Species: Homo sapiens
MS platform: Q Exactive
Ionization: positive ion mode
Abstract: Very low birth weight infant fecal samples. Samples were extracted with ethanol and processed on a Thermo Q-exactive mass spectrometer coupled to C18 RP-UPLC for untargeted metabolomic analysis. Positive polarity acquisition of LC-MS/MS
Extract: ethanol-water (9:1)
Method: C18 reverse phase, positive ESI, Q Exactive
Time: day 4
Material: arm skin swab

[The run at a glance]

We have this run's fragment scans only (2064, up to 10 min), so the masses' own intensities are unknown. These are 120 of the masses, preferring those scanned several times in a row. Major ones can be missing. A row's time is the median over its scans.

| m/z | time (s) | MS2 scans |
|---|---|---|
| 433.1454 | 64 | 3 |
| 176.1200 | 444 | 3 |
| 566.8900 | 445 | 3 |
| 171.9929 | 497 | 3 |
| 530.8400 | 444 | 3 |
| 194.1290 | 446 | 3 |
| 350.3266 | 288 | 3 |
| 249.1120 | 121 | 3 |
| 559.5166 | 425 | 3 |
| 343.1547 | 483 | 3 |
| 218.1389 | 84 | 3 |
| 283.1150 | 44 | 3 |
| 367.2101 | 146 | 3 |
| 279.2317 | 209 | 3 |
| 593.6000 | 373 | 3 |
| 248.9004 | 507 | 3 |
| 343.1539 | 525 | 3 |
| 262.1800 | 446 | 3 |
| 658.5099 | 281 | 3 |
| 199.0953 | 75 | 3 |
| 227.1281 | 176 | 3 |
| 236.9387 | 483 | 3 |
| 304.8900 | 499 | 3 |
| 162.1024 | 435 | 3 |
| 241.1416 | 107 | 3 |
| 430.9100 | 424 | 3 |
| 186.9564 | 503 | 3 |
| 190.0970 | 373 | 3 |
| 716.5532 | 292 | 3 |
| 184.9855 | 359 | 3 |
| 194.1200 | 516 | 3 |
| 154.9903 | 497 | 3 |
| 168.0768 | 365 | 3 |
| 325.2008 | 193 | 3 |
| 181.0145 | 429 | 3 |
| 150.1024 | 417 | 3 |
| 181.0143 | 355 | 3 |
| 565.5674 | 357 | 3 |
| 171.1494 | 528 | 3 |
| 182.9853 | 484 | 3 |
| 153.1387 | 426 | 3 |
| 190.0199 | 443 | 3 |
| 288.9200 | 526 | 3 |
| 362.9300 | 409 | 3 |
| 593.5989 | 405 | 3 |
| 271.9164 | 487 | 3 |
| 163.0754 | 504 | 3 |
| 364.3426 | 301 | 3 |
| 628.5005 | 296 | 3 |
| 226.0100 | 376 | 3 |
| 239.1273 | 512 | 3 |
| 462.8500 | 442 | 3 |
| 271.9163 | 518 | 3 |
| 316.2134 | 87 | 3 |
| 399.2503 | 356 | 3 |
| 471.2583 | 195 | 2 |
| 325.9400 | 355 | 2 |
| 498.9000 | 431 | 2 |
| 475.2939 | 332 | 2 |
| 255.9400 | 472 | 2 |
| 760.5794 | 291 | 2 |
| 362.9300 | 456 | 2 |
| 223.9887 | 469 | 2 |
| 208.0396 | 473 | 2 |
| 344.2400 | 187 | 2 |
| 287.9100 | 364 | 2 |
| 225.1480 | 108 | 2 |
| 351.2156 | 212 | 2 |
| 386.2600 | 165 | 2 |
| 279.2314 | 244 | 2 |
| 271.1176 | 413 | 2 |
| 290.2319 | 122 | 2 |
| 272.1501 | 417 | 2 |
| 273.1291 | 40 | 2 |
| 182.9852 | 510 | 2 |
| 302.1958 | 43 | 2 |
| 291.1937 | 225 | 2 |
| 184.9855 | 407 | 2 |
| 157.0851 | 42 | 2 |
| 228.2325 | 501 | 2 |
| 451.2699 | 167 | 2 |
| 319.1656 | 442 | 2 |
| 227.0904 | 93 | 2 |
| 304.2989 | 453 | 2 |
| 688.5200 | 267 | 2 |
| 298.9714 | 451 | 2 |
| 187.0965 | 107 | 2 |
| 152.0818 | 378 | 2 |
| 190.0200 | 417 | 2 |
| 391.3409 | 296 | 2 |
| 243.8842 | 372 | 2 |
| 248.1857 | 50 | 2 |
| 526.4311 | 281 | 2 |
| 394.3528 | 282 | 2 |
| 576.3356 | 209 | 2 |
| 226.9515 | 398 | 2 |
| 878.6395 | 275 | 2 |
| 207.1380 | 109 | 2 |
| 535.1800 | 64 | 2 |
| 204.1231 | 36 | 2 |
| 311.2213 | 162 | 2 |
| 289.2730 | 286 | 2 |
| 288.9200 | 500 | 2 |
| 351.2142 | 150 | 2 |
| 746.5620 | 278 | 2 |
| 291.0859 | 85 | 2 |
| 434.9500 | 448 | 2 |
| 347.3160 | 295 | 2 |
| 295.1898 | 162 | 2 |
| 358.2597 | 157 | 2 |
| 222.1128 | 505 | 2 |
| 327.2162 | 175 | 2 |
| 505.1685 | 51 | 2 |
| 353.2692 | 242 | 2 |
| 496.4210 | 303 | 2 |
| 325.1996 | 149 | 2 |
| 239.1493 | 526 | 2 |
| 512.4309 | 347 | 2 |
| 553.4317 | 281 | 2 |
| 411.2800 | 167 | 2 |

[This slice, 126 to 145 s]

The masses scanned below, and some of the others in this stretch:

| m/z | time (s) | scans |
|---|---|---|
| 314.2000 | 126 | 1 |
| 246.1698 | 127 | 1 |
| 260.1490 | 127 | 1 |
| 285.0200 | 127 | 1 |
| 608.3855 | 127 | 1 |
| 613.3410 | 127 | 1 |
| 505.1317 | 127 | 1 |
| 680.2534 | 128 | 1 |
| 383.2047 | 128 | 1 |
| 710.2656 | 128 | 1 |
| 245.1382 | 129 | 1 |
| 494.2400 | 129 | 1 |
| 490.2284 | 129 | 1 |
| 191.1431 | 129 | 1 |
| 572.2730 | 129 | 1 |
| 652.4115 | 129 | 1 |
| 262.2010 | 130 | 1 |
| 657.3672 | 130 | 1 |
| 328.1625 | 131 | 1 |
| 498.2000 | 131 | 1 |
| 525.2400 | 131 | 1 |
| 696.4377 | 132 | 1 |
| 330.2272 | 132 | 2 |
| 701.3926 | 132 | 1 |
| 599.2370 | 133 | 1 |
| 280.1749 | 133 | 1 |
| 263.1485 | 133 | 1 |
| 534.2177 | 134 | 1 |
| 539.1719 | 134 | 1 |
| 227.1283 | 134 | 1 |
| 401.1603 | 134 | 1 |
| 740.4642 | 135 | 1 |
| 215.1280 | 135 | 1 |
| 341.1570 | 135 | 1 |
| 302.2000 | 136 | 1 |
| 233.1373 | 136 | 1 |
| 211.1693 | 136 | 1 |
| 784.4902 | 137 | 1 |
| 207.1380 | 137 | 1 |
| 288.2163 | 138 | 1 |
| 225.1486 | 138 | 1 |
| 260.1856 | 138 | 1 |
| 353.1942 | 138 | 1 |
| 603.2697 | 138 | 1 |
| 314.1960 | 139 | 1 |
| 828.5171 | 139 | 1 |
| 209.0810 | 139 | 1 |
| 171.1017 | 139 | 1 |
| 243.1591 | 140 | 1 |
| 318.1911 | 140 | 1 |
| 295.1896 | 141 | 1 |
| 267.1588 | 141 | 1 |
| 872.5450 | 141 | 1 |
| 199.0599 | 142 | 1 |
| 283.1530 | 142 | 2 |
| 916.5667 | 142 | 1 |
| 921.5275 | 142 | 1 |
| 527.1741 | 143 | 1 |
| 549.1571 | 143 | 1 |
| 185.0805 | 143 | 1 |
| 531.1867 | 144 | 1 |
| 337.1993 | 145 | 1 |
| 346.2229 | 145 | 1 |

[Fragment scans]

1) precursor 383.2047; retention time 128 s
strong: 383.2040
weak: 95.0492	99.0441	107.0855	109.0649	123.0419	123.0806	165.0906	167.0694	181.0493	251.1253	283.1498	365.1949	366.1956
Ion formula probably C18H32NaO7+. Estimated probability 0.57.
Peak assignments: m/z 95.0492 C6H7O+; m/z 99.0441 C5H7O2+; m/z 107.0855 C8H11+; m/z 109.0649 C7H9O+; m/z 123.0419 C5H8NaO2+; m/z 123.0806 C8H11O+; m/z 165.0906 C10H13O2+; m/z 167.0694 C9H11O3+; m/z 181.0493 C9H9O4+; m/z 251.1253 C12H20NaO4+ (loss of C6H12O3); m/z 283.1498 C13H24NaO5+ (loss of C5H8O2); m/z 365.1949 C18H30NaO6+ (loss of H2O); m/z 383.2040 precursor

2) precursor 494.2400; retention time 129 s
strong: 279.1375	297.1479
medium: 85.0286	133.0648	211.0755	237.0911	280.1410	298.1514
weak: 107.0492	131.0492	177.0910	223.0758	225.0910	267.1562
Likely formula C25H32O9 ([M+NH4]+, ion C25H36NO9+). Estimated probability 0.85.
Peak assignments: m/z 85.0286 C4H5O2+; m/z 107.0492 C7H7O+; m/z 131.0492 C9H7O+; m/z 133.0648 C9H9O+; m/z 177.0910 C11H13O2+; m/z 211.0755 C14H11O2+; m/z 223.0758 C15H11O2+; m/z 225.0910 C15H13O2+; m/z 237.0911 C16H13O2+; m/z 297.1479 C19H21O3+ (loss of C6H15NO6)

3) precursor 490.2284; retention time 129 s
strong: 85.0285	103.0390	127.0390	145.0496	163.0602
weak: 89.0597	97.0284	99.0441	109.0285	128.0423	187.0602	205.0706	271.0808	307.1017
Tentatively CC(CCc1ccc(O)cc1)OC1OC(COC(=O)CC(C)(O)CC(=O)O)C(O)C(O)C1O or a related isomer (C22H32O11, [M+NH4]+). Estimated probability 0.51.
Candidates for C22H32O11 [M+NH4]+, with the chance of each: CC(CCc1ccc(O)cc1)OC1OC(COC(=O)CC(C)(O)CC(=O)O)C(O)C(O)C1O, p=0.24; other, p=0.76
Peak assignments: m/z 85.0285 C4H5O2+; m/z 89.0597 C4H9O2+; m/z 97.0284 C5H5O2+; m/z 99.0441 C5H7O2+; m/z 103.0390 C4H7O3+; m/z 109.0285 C6H5O2+; m/z 127.0390 C6H7O3+; m/z 145.0496 C6H9O4+; m/z 163.0602 C6H11O5+; m/z 187.0602 C8H11O5+; m/z 205.0706 C8H13O6+; m/z 271.0808 C12H15O7+; m/z 307.1017 C12H19O9+ (loss of C10H17NO2)

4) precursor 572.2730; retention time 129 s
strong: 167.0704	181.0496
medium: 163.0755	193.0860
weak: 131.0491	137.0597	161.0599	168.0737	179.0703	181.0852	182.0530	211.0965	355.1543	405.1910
Tentatively Ssioriside, COc1cc(CC(CO)C(COC2OCC(O)C(O)C2O)Cc2cc(OC)c(O)c(OC)c2)cc(OC)c1O or a related isomer (C27H38O12, [M+NH4]+). Estimated probability 0.66. Likely class: Lignan glycosides.
Peak assignments: m/z 131.0491 C9H7O+; m/z 137.0597 C8H9O2+; m/z 161.0599 C10H9O2+; m/z 163.0755 C10H11O2+; m/z 167.0704 C9H11O3+; m/z 179.0703 C10H11O3+; m/z 181.0496 C9H9O4+; m/z 181.0852 C10H13O3+; m/z 193.0860 C11H13O3+; m/z 211.0965 C11H15O4+; m/z 405.1910 C22H29O7+ (loss of C5H13NO5)

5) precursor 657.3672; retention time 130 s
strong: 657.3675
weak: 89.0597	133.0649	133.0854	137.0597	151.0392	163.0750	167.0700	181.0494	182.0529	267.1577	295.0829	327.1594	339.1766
Likely HO-PEG14-OH, OCCOCCOCCOCCOCCOCCOCCOCCOCCOCCOCCOCCOCCOCCO (C28H58O15, [M+Na]+). A better scan would help confirm this. Estimated probability 0.72.
Candidates for C28H58O15 [M+Na]+, with the chance of each: HO-PEG14-OH, OCCOCCOCCOCCOCCOCCOCCOCCOCCOCCOCCOCCOCCOCCO, p=0.72; other, p=0.28
Peak assignments: m/z 89.0597 C4H9O2+ (piece *CCOCCO); m/z 133.0649 C9H9O+; m/z 133.0854 C6H13O3+ (piece *CCOCCOCCO); m/z 137.0597 C8H9O2+; m/z 151.0392 C8H7O3+; m/z 163.0750 C10H11O2+; m/z 167.0700 C9H11O3+; m/z 181.0494 C9H9O4+; m/z 295.0829 C14H15O7+; m/z 327.1594 C20H23O4+; m/z 657.3675 precursor

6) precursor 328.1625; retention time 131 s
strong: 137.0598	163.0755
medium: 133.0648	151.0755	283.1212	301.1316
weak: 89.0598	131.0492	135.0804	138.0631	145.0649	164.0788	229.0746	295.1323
Ion formula probably C20H23O4+. What was isolated is the M+1 isotope of that ion. Estimated probability 0.70.

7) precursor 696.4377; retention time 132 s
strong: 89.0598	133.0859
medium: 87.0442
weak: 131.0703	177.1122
Likely HO-PEG15-OH, OCCOCCOCCOCCOCCOCCOCCOCCOCCOCCOCCOCCOCCOCCOCCO (C30H62O16, [M+NH4]+). Estimated probability 0.89. Likely class: Organooxygen compounds.
Candidates for C30H62O16 [M+NH4]+, with the chance of each: HO-PEG15-OH, OCCOCCOCCOCCOCCOCCOCCOCCOCCOCCOCCOCCOCCOCCOCCO, p=0.89; other, p=0.11
Peak assignments: m/z 87.0442 C4H7O2+; m/z 89.0598 C4H9O2+ (piece *CCOCCO); m/z 131.0703 C6H11O3+; m/z 133.0859 C6H13O3+ (piece *CCOCCOCCO); m/z 177.1122 C8H17O4+ (piece *CCOCCOCCOCCO)

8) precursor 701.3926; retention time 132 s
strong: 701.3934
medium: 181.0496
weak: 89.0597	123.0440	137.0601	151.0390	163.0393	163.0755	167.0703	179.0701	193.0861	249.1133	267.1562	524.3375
Appears at about the same time as scan 7, and the two masses fit one molecule, C30H62O16, as [M+NH4]+ there and [M+Na]+ here. Likely HO-PEG15-OH, OCCOCCOCCOCCOCCOCCOCCOCCOCCOCCOCCOCCOCCOCCOCCO (C30H62O16, [M+Na]+). Estimated probability 0.83. Likely class: Organooxygen compounds. Another ion of the same compound would help confirm this.
Peak assignments: m/z 89.0597 C4H9O2+ (piece *CCOCCO); m/z 123.0440 C7H7O2+; m/z 137.0601 C8H9O2+; m/z 151.0390 C8H7O3+; m/z 163.0393 C9H7O3+; m/z 163.0755 C10H11O2+; m/z 167.0703 C9H11O3+; m/z 179.0701 C10H11O3+; m/z 181.0496 C9H9O4+; m/z 193.0861 C11H13O3+; m/z 249.1133 C14H17O4+; m/z 701.3934 precursor

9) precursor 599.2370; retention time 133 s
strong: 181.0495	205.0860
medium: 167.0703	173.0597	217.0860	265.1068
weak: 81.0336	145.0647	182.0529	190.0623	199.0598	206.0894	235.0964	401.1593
Likely formula C28H38O14 ([M+H]+, ion C28H39O14+). Estimated probability 0.98. Likely class: Lignan glycosides.
Peak assignments: m/z 81.0336 C5H5O+; m/z 145.0647 C10H9O+; m/z 167.0703 C9H11O3+; m/z 173.0597 C11H9O2+; m/z 181.0495 C9H9O4+; m/z 190.0623 C11H10O3+•; m/z 199.0598 C9H11O5+; m/z 205.0860 C12H13O3+; m/z 217.0860 C13H13O3+; m/z 235.0964 C13H15O4+; m/z 265.1068 C14H17O5+; m/z 401.1593 C22H25O7+ (loss of C6H14O7)

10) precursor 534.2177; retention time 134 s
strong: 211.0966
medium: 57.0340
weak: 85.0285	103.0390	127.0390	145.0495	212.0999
Likely formula C23H32O13 ([M+NH4]+, ion C23H36NO13+). Estimated probability 0.89.
Peak assignments: m/z 57.0340 C3H5O+; m/z 85.0285 C4H5O2+; m/z 103.0390 C4H7O3+; m/z 127.0390 C6H7O3+; m/z 145.0495 C6H9O4+; m/z 211.0966 C11H15O4+

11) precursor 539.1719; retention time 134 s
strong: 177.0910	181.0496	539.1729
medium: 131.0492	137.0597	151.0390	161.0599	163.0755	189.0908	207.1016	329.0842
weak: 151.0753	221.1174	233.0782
Appears at about the same time as scan 10, and together they fit one molecule, C23H32O13, as [M+NH4]+ there and [M+Na]+ here. Tentatively COc1cc(C=CCO)cc(OC)c1OC1OC(COC(=O)CC(C)(O)CC(=O)O)C(O)C(O)C1O or a related isomer (C23H32O13, [M+Na]+). Estimated probability 0.51.
Candidates for C23H32O13 [M+Na]+, with the chance of each: COc1cc(C=CCO)cc(OC)c1OC1OC(COC(=O)CC(C)(O)CC(=O)O)C(O)C(O)C1O, p=0.41; COC(=O)CCc1ccc(OC)cc1OC1OC(COC(=O)CC(C)(O)CC(=O)O)C(O)C(O)C1O, p=0.10; other, p=0.49
Peak assignments: m/z 131.0492 C9H7O+; m/z 137.0597 C8H9O2+; m/z 151.0390 C8H7O3+; m/z 151.0753 C9H11O2+; m/z 161.0599 C10H9O2+; m/z 163.0755 C10H11O2+; m/z 177.0910 C11H13O2+; m/z 181.0496 C9H9O4+; m/z 189.0908 C12H13O2+; m/z 207.1016 C12H15O3+; m/z 221.1174 C13H17O3+; m/z 233.0782 C11H14NaO4+; m/z 329.0842 C12H18NaO9+; m/z 539.1729 precursor

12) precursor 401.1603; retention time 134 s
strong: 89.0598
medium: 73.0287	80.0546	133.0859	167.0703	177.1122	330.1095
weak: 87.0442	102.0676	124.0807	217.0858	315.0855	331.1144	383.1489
Likely formula C22H24O7 ([M+H]+, ion C22H25O7+). Estimated probability 0.74.
Peak assignments: m/z 73.0287 C3H5O2+; m/z 87.0442 C4H7O2+; m/z 89.0598 C4H9O2+; m/z 133.0859 C6H13O3+; m/z 167.0703 C9H11O3+; m/z 177.1122 C8H17O4+; m/z 217.0858 C13H13O3+ (loss of C9H12O4); m/z 315.0855 C17H15O6+ (loss of C5H10O); m/z 330.1095 C18H18O6+•; m/z 383.1489 C22H23O6+ (loss of H2O)

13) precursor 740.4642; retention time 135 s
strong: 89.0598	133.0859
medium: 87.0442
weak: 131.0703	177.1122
Likely HO-PEG16-OH, OCCOCCOCCOCCOCCOCCOCCOCCOCCOCCOCCOCCOCCOCCOCCOCCO (C32H66O17, [M+NH4]+). Estimated probability 0.84. Likely class: Organooxygen compounds.
Candidates for C32H66O17 [M+NH4]+, with the chance of each: HO-PEG16-OH, OCCOCCOCCOCCOCCOCCOCCOCCOCCOCCOCCOCCOCCOCCOCCOCCO, p=0.84; other, p=0.16
Peak assignments: m/z 87.0442 C4H7O2+; m/z 89.0598 C4H9O2+ (piece *CCOCCO); m/z 131.0703 C6H11O3+; m/z 133.0859 C6H13O3+ (piece *CCOCCOCCO); m/z 177.1122 C8H17O4+ (piece *CCOCCOCCOCCO)

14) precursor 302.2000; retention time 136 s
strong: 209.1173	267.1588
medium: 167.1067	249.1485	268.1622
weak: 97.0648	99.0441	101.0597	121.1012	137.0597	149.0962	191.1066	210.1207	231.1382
By mass alone: 121.1012 C9H13+.

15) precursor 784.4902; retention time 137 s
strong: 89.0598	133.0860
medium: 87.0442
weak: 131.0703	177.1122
Likely HO-PEG17-OH, OCCOCCOCCOCCOCCOCCOCCOCCOCCOCCOCCOCCOCCOCCOCCOCCOCCO (C34H70O18, [M+NH4]+). Estimated probability 0.87. Likely class: Organooxygen compounds.
Candidates for C34H70O18 [M+NH4]+, with the chance of each: HO-PEG17-OH, OCCOCCOCCOCCOCCOCCOCCOCCOCCOCCOCCOCCOCCOCCOCCOCCOCCO, p=0.87; other, p=0.13
Peak assignments: m/z 87.0442 C4H7O2+; m/z 89.0598 C4H9O2+ (piece *CCOCCO); m/z 131.0703 C6H11O3+; m/z 133.0860 C6H13O3+ (piece *CCOCCOCCO); m/z 177.1122 C8H17O4+ (piece *CCOCCOCCOCCO)

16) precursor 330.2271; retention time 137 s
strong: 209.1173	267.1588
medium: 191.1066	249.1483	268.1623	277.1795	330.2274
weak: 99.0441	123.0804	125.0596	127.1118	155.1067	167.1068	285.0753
Likely formula C17H28O5 ([M+NH4]+, ion C17H32NO5+). Estimated probability 0.83.
Candidates for C17H28O5 [M+NH4]+, with the chance of each: Arteether, CCOC1OC2OC3(C)CCC4C(C)CCC(C1C)C24OO3, p=0.22; other, p=0.78
Peak assignments: m/z 99.0441 C5H7O2+; m/z 123.0804 C8H11O+; m/z 125.0596 C7H9O2+; m/z 127.1118 C8H15O+; m/z 155.1067 C9H15O2+ (loss of C8H17NO3); m/z 167.1068 C10H15O2+ (loss of C7H17NO3); m/z 249.1483 C15H21O3+; m/z 267.1588 C15H23O4+; m/z 277.1795 C17H25O3+ (loss of 2 H2O + NH3); m/z 330.2274 precursor

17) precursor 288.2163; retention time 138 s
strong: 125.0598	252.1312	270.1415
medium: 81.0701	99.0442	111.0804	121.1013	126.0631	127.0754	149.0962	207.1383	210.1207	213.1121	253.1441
Ion formula probably C15H30NO4+. A better scan would help confirm this. Estimated probability 0.89.
Peak assignments: m/z 81.0701 C6H9+; m/z 99.0442 C5H7O2+ (loss of C10H23NO2); m/z 111.0804 C7H11O+ (loss of C8H19NO3); m/z 121.1013 C9H13+; m/z 125.0598 C7H9O2+; m/z 127.0754 C7H11O2+ (loss of C8H19NO2); m/z 149.0962 C10H13O+; m/z 207.1383 C13H19O2+

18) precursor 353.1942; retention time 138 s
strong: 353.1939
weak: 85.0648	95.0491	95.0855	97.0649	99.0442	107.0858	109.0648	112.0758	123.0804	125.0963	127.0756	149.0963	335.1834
Likely formula C17H30O6 ([M+Na]+, ion C17H30NaO6+). A better scan would help confirm this. Estimated probability 0.80.
Peak assignments: m/z 85.0648 C5H9O+; m/z 95.0491 C6H7O+; m/z 95.0855 C7H11+; m/z 97.0649 C6H9O+; m/z 99.0442 C5H7O2+; m/z 107.0858 C8H11+; m/z 109.0648 C7H9O+; m/z 123.0804 C8H11O+; m/z 125.0963 C8H13O+; m/z 127.0756 C7H11O2+; m/z 149.0963 C10H13O+; m/z 335.1834 C17H28NaO5+ (loss of H2O); m/z 353.1939 precursor

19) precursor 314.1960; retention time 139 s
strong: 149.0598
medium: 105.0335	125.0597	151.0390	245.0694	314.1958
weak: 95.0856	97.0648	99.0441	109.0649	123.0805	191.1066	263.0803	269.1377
Ion formula probably C16H28NO5+. Estimated probability 0.69.
Peak assignments: m/z 95.0856 C7H11+; m/z 97.0648 C6H9O+; m/z 99.0441 C5H7O2+; m/z 105.0335 C7H5O+; m/z 109.0649 C7H9O+; m/z 123.0805 C8H11O+ (loss of C8H17NO4); m/z 125.0597 C7H9O2+ (loss of C9H19NO3); m/z 149.0598 C9H9O2+; m/z 151.0390 C8H7O3+; m/z 269.1377 C14H21O5+ (loss of C2H7N); m/z 314.1958 precursor

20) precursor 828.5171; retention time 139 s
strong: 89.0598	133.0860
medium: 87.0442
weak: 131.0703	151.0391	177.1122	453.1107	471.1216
Likely OCCOCCOCCOCCOCCOCCOCCOCCOCCOCCOCCOCCOCCOCCOCCOCCOCCOCCO (C36H74O19, [M+NH4]+). Estimated probability 0.70. Likely class: Organooxygen compounds.
Candidates for C36H74O19 [M+NH4]+, with the chance of each: OCCOCCOCCOCCOCCOCCOCCOCCOCCOCCOCCOCCOCCOCCOCCOCCOCCOCCO, p=0.70; other, p=0.30
Peak assignments: m/z 87.0442 C4H7O2+; m/z 89.0598 C4H9O2+ (piece *CCOCCO); m/z 131.0703 C6H11O3+; m/z 133.0860 C6H13O3+ (piece *CCOCCOCCO); m/z 151.0391 C8H7O3+; m/z 177.1122 C8H17O4+ (piece *CCOCCOCCOCCO)

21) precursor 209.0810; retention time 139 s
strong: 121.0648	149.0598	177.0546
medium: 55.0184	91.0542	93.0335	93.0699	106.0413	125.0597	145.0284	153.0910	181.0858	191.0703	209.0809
Ion formula C11H13O4+; adduct and structure open. Estimated probability 1.00.
Peak assignments: m/z 55.0184 C3H3O+ (loss of C8H10O3); m/z 91.0542 C7H7+ (loss of C4H6O4); m/z 93.0335 C6H5O+ (loss of C5H8O3); m/z 93.0699 C7H9+ (loss of C4H4O4); m/z 106.0413 C7H6O+•; m/z 121.0648 C8H9O+ (loss of C3H4O3); m/z 125.0597 C7H9O2+ (loss of C4H4O2); m/z 145.0284 C9H5O2+; m/z 149.0598 C9H9O2+ (loss of C2H4O2); m/z 153.0910 C9H13O2+ (loss of C2O2); m/z 177.0546 C10H9O3+ (loss of CH4O); m/z 181.0858 C10H13O3+ (loss of CO); m/z 191.0703 C11H11O3+ (loss of H2O); m/z 209.0809 precursor

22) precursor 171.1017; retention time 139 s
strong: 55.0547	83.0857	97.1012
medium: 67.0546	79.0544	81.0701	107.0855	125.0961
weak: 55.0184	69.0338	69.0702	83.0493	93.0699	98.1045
Ion formula C9H15O3+; adduct and structure open. Estimated probability 1.00. Likely class: Lactones.
Peak assignments: m/z 55.0184 C3H3O+ (loss of C6H12O2); m/z 55.0547 C4H7+ (loss of C5H8O3); m/z 67.0546 C5H7+ (loss of C4H8O3); m/z 69.0338 C4H5O+ (loss of C5H10O2); m/z 69.0702 C5H9+ (loss of C4H6O3); m/z 79.0544 C6H7+ (loss of C3H8O3); m/z 81.0701 C6H9+ (loss of C3H6O3); m/z 83.0493 C5H7O+ (loss of C4H8O2); m/z 83.0857 C6H11+ (loss of C3H4O3); m/z 93.0699 C7H9+ (loss of C2H6O3); m/z 97.1012 C7H13+ (loss of C2H2O3); m/z 107.0855 C8H11+ (loss of CH2O2 + H2O); m/z 125.0961 C8H13O+ (loss of CH2O2)

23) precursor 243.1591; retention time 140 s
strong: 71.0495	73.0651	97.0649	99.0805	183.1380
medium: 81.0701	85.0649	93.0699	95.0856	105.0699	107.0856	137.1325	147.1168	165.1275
Likely formula C13H22O4 ([M+H]+, ion C13H23O4+). Estimated probability 0.91.
Peak assignments: m/z 71.0495 C4H7O+ (loss of C9H16O3); m/z 73.0651 C4H9O+ (loss of C9H14O3); m/z 81.0701 C6H9+ (loss of C7H14O4); m/z 85.0649 C5H9O+ (loss of C8H14O3); m/z 93.0699 C7H9+ (loss of C6H14O4); m/z 95.0856 C7H11+ (loss of C6H12O4); m/z 97.0649 C6H9O+ (loss of C7H14O3); m/z 99.0805 C6H11O+ (loss of C7H12O3); m/z 105.0699 C8H9+; m/z 107.0856 C8H11+ (loss of C5H12O4); m/z 137.1325 C10H17+ (loss of C3H6O4); m/z 147.1168 C11H15+; m/z 165.1275 C11H17O+ (loss of C2H6O3); m/z 183.1380 C11H19O2+ (loss of C2H4O2)

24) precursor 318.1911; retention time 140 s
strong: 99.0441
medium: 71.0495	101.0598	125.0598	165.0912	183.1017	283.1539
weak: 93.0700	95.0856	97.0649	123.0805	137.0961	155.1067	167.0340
Likely formula C15H24O6 ([M+NH4]+, ion C15H28NO6+). Estimated probability 0.94.
Peak assignments: m/z 71.0495 C4H7O+; m/z 93.0700 C7H9+; m/z 95.0856 C7H11+; m/z 97.0649 C6H9O+; m/z 99.0441 C5H7O2+; m/z 101.0598 C5H9O2+; m/z 123.0805 C8H11O+ (loss of C7H17NO5); m/z 125.0598 C7H9O2+ (loss of C8H19NO4); m/z 137.0961 C9H13O+ (loss of C6H15NO5); m/z 155.1067 C9H15O2+ (loss of C6H13NO4); m/z 165.0912 C10H13O2+; m/z 167.0340 C8H7O4+; m/z 183.1017 C10H15O3+ (loss of C5H13NO3); m/z 283.1539 C15H23O5+ (loss of H2O + NH3)

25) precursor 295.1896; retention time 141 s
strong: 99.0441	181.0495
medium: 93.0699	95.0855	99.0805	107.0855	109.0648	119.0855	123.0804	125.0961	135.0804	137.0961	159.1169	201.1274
Likely formula C17H26O4 ([M+H]+, ion C17H27O4+). Estimated probability 0.81.
Peak assignments: m/z 93.0699 C7H9+; m/z 95.0855 C7H11+; m/z 99.0441 C5H7O2+ (loss of C12H20O2); m/z 99.0805 C6H11O+ (loss of C11H16O3); m/z 107.0855 C8H11+ (loss of C9H16O4); m/z 109.0648 C7H9O+ (loss of C10H18O3); m/z 119.0855 C9H11+ (loss of C8H16O4); m/z 123.0804 C8H11O+ (loss of C9H16O3); m/z 125.0961 C8H13O+ (loss of C9H14O3); m/z 135.0804 C9H11O+ (loss of C8H16O3); m/z 137.0961 C9H13O+ (loss of C8H14O3); m/z 159.1169 C12H15+ (loss of C5H12O4); m/z 181.0495 C9H9O4+ (loss of C8H18); m/z 201.1274 C14H17O+

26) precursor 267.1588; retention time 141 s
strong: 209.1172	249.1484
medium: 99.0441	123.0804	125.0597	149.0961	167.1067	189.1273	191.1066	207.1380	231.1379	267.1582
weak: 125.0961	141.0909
Ion formula C15H23O4+; adduct and structure open. Estimated probability 1.00.
Peak assignments: m/z 99.0441 C5H7O2+ (loss of C10H16O2); m/z 123.0804 C8H11O+ (loss of C7H12O3); m/z 125.0597 C7H9O2+ (loss of C8H14O2); m/z 125.0961 C8H13O+ (loss of C7H10O3); m/z 141.0909 C8H13O2+ (loss of C7H10O2); m/z 149.0961 C10H13O+ (loss of C5H10O3); m/z 167.1067 C10H15O2+ (loss of C5H8O2); m/z 189.1273 C13H17O+ (loss of C2H6O3); m/z 191.1066 C12H15O2+ (loss of C3H8O2); m/z 207.1380 C13H19O2+ (loss of C2H4O2); m/z 209.1172 C12H17O3+ (loss of C3H6O); m/z 231.1379 C15H19O2+ (loss of 2 H2O); m/z 249.1484 C15H21O3+ (loss of H2O); m/z 267.1582 precursor

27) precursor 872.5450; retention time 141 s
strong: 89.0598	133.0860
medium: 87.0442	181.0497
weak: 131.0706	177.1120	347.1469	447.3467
Likely OCCOCCOCCOCCOCCOCCOCCOCCOCCOCCOCCOCCOCCOCCOCCOCCOCCOCCOCCO (C38H78O20, [M+NH4]+). Estimated probability 0.72. Likely class: Organooxygen compounds.
Candidates for C38H78O20 [M+NH4]+, with the chance of each: OCCOCCOCCOCCOCCOCCOCCOCCOCCOCCOCCOCCOCCOCCOCCOCCOCCOCCOCCO, p=0.72; other, p=0.28
Peak assignments: m/z 87.0442 C4H7O2+; m/z 89.0598 C4H9O2+ (piece *CCOCCO); m/z 131.0706 C6H11O3+; m/z 133.0860 C6H13O3+ (piece *CCOCCOCCO); m/z 177.1120 C8H17O4+ (piece *CCOCCOCCOCCO); m/z 181.0497 C9H9O4+; m/z 347.1469 C19H23O6+; m/z 447.3467 C28H47O4+

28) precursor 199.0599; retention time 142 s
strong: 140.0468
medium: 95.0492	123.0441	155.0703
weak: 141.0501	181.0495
[M+H]+, C9H10O5, COc1cc(C(=O)O)cc(OC)c1O, Syringic acid [level 2]. (Benzenoids > Benzene and substituted derivatives).
Peak assignments: m/z 95.0492 C6H7O+ (loss of C3H4O4); m/z 123.0441 C7H7O2+ (loss of C2H4O3); m/z 140.0468 C7H8O3+•; m/z 155.0703 C8H11O3+ (loss of CO2); m/z 181.0495 C9H9O4+ (loss of H2O)

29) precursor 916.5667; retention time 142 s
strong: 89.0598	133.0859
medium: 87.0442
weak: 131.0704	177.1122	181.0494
Likely OCCOCCOCCOCCOCCOCCOCCOCCOCCOCCOCCOCCOCCOCCOCCOCCOCCOCCOCCOCCO (C40H82O21, [M+NH4]+). Estimated probability 0.72. Likely class: Organooxygen compounds. A better scan would help confirm this.
Candidates for C40H82O21 [M+NH4]+, with the chance of each: OCCOCCOCCOCCOCCOCCOCCOCCOCCOCCOCCOCCOCCOCCOCCOCCOCCOCCOCCOCCO, p=0.72; other, p=0.28
Peak assignments: m/z 87.0442 C4H7O2+; m/z 89.0598 C4H9O2+ (piece *CCOCCO); m/z 131.0704 C6H11O3+; m/z 133.0859 C6H13O3+ (piece *CCOCCOCCO); m/z 177.1122 C8H17O4+ (piece *CCOCCOCCOCCO); m/z 181.0494 C9H9O4+

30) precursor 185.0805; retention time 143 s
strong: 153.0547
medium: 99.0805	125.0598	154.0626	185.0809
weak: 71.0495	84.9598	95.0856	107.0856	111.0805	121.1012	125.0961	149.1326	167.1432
Ion formula C9H13O4+; adduct and structure open. Estimated probability 1.00.
Peak assignments: m/z 71.0495 C4H7O+ (loss of C5H6O3); m/z 95.0856 C7H11+ (loss of C2H2O4); m/z 99.0805 C6H11O+ (loss of C3H2O3); m/z 107.0856 C8H11+ (loss of CH2O4); m/z 111.0805 C7H11O+ (loss of C2H2O3); m/z 125.0598 C7H9O2+ (loss of C2H4O2); m/z 153.0547 C8H9O3+ (loss of CH4O); m/z 154.0626 C8H10O3+•; m/z 185.0809 precursor

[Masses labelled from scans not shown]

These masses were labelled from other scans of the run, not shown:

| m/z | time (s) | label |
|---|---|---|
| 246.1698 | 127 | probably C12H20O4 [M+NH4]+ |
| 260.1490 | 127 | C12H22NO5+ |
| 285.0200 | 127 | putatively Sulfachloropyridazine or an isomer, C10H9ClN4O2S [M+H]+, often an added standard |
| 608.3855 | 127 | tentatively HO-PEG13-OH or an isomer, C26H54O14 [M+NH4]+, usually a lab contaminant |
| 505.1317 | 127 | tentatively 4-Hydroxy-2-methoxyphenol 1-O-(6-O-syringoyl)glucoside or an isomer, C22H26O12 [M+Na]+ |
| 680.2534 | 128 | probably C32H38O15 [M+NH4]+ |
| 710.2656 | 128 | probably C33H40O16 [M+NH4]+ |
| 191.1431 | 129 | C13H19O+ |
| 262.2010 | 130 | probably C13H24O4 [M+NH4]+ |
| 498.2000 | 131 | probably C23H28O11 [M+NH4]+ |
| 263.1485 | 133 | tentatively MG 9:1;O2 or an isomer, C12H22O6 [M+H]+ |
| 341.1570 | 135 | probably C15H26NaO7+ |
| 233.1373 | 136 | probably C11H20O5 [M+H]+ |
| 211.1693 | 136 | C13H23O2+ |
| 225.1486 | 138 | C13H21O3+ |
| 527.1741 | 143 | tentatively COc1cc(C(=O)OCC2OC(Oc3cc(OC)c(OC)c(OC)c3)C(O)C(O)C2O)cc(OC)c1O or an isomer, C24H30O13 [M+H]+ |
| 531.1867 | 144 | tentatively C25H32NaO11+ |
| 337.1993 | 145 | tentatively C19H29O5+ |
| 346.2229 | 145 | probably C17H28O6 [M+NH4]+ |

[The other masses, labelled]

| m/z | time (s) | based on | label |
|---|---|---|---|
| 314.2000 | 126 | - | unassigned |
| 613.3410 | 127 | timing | probably [M+Na]+ of the molecule that gives 608.3855 (tentatively HO-PEG13-OH or an isomer), usually a lab contaminant |
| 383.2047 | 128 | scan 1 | tentatively C18H32NaO7+ |
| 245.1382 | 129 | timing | probably [M+H-H2O]+ of the molecule that gives 263.1485 (tentatively MG 9:1;O2 or an isomer) |
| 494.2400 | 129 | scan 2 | probably C25H32O9 [M+NH4]+ |
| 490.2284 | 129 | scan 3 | tentatively CC(CCc1ccc(O)cc1)OC1OC(COC(=O)CC(C)(O)CC(=O)O)C(O)C(O)C1O or an isomer, C22H32O11 [M+NH4]+ |
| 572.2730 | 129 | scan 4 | tentatively Ssioriside or an isomer, C27H38O12 [M+NH4]+ |
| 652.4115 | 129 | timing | probably [M+NH4]+ of the molecule that gives 657.3672 (likely HO-PEG14-OH), usually a lab contaminant |
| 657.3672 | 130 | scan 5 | likely HO-PEG14-OH, C28H58O15 [M+Na]+, usually a lab contaminant |
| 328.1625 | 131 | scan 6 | perhaps an isotope peak of C20H23O4+ |
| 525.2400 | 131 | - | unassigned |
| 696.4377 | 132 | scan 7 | likely HO-PEG15-OH, C30H62O16 [M+NH4]+, usually a lab contaminant |
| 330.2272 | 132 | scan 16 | probably C17H28O5 [M+NH4]+ |
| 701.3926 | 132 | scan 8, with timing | probably [M+Na]+ of the molecule that gives 696.4377 (likely HO-PEG15-OH), usually a lab contaminant |
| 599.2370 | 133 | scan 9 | probably C28H38O14 [M+H]+ |
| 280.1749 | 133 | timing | probably [M+NH4]+ of the molecule that gives 263.1485 (tentatively MG 9:1;O2 or an isomer) |
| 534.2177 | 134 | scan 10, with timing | probably [M+NH4]+ of the molecule that gives 539.1719 (C23H32O13) |
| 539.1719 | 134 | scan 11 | tentatively COc1cc(C=CCO)cc(OC)c1OC1OC(COC(=O)CC(C)(O)CC(=O)O)C(O)C(O)C1O or an isomer, C23H32O13 [M+Na]+ |
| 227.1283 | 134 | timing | probably [M+H-2H2O]+ of the molecule that gives 263.1485 (tentatively MG 9:1;O2 or an isomer) |
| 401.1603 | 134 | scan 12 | probably C22H24O7 [M+H]+ |
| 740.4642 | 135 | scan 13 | likely HO-PEG16-OH, C32H66O17 [M+NH4]+, usually a lab contaminant |
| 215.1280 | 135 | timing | probably [M+H-H2O]+ of the molecule that gives 233.1373 (C11H20O5) |
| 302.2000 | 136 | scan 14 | unassigned |
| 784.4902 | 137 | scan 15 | likely HO-PEG17-OH, C34H70O18 [M+NH4]+, usually a lab contaminant |
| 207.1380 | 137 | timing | probably [M+H-2H2O]+ of the molecule that gives 243.1591 (C13H22O4) |
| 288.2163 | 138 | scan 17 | tentatively C15H30NO4+ |
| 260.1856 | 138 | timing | probably [M+NH4]+ of the molecule that gives 243.1591 (C13H22O4) |
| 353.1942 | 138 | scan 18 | probably C17H30O6 [M+Na]+ |
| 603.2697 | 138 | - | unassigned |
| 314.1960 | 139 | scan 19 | tentatively C16H28NO5+ |
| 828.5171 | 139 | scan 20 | likely OCCOCCOCCOCCOCCOCCOCCOCCOCCOCCOCCOCCOCCOCCOCCOCCOCCOCCO, C36H74O19 [M+NH4]+, usually a lab contaminant |
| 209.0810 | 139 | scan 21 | C11H13O4+ |
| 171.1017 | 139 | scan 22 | C9H15O3+ |
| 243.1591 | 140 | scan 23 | probably C13H22O4 [M+H]+ |
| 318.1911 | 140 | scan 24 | probably C15H24O6 [M+NH4]+ |
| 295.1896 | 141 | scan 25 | probably C17H26O4 [M+H]+ |
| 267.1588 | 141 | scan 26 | C15H23O4+ |
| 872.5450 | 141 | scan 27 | likely OCCOCCOCCOCCOCCOCCOCCOCCOCCOCCOCCOCCOCCOCCOCCOCCOCCOCCOCCO, C38H78O20 [M+NH4]+, usually a lab contaminant |
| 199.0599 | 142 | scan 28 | putatively Syringic acid, C9H10O5 [M+H]+ |
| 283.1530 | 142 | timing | probably [M+H-H2O]+ of the molecule that gives 318.1911 (C15H24O6) |
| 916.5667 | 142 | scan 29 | likely OCCOCCOCCOCCOCCOCCOCCOCCOCCOCCOCCOCCOCCOCCOCCOCCOCCOCCOCCOCCO, C40H82O21 [M+NH4]+, usually a lab contaminant |
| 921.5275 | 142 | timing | probably [M+Na]+ of the molecule that gives 916.5667 (C40H82O21), usually a lab contaminant |
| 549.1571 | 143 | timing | probably [M+Na]+ of the molecule that gives 527.1741 (C24H30O13) |
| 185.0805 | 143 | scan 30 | C9H13O4+ |

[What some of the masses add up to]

- At 127 s, 2 masses probably come from one molecule, tentatively HO-PEG13-OH or an isomer (C26H54O14), usually a lab contaminant: 608.3855 [M+NH4]+ and 613.3410 [M+Na]+.
- At 130 s, 2 masses probably come from one molecule, likely HO-PEG14-OH (C28H58O15), usually a lab contaminant: 657.3672 [M+Na]+ and 652.4115 [M+NH4]+.
- At 132 s, 2 masses probably come from one molecule, likely HO-PEG15-OH (C30H62O16), usually a lab contaminant: 696.4377 [M+NH4]+ and 701.3926 [M+Na]+.
- At 133 s, 4 masses probably come from one molecule, tentatively MG 9:1;O2 or an isomer (C12H22O6): 263.1485 [M+H]+, 280.1749 [M+NH4]+, 245.1382 [M+H-H2O]+ and 227.1283 [M+H-2H2O]+.
- At 134 s, 2 masses probably come from one molecule, tentatively COc1cc(C=CCO)cc(OC)c1OC1OC(COC(=O)CC(C)(O)CC(=O)O)C(O)C(O)C1O or an isomer (C23H32O13): 539.1719 [M+Na]+ and 534.2177 [M+NH4]+.
- At 136 s, 2 masses probably come from one molecule, C11H20O5: 233.1373 [M+H]+ and 215.1280 [M+H-H2O]+.
- At 140 s, 3 masses probably come from one molecule, C13H22O4: 243.1591 [M+H]+, 260.1856 [M+NH4]+ and 207.1380 [M+H-2H2O]+.
- At 140 s, 2 masses probably come from one molecule, C15H24O6: 318.1911 [M+NH4]+ and 283.1530 [M+H-H2O]+.
- At 142 s, 2 masses probably come from one molecule, likely OCCOCCOCCOCCOCCOCCOCCOCCOCCOCCOCCOCCOCCOCCOCCOCCOCCOCCOCCOCCO (C40H82O21), usually a lab contaminant: 916.5667 [M+NH4]+ and 921.5275 [M+Na]+.
- At 143 s, 2 masses probably come from one molecule, tentatively COc1cc(C(=O)OCC2OC(Oc3cc(OC)c(OC)c(OC)c3)C(O)C(O)C2O)cc(OC)c1O or an isomer (C24H30O13): 527.1741 [M+H]+ and 549.1571 [M+Na]+.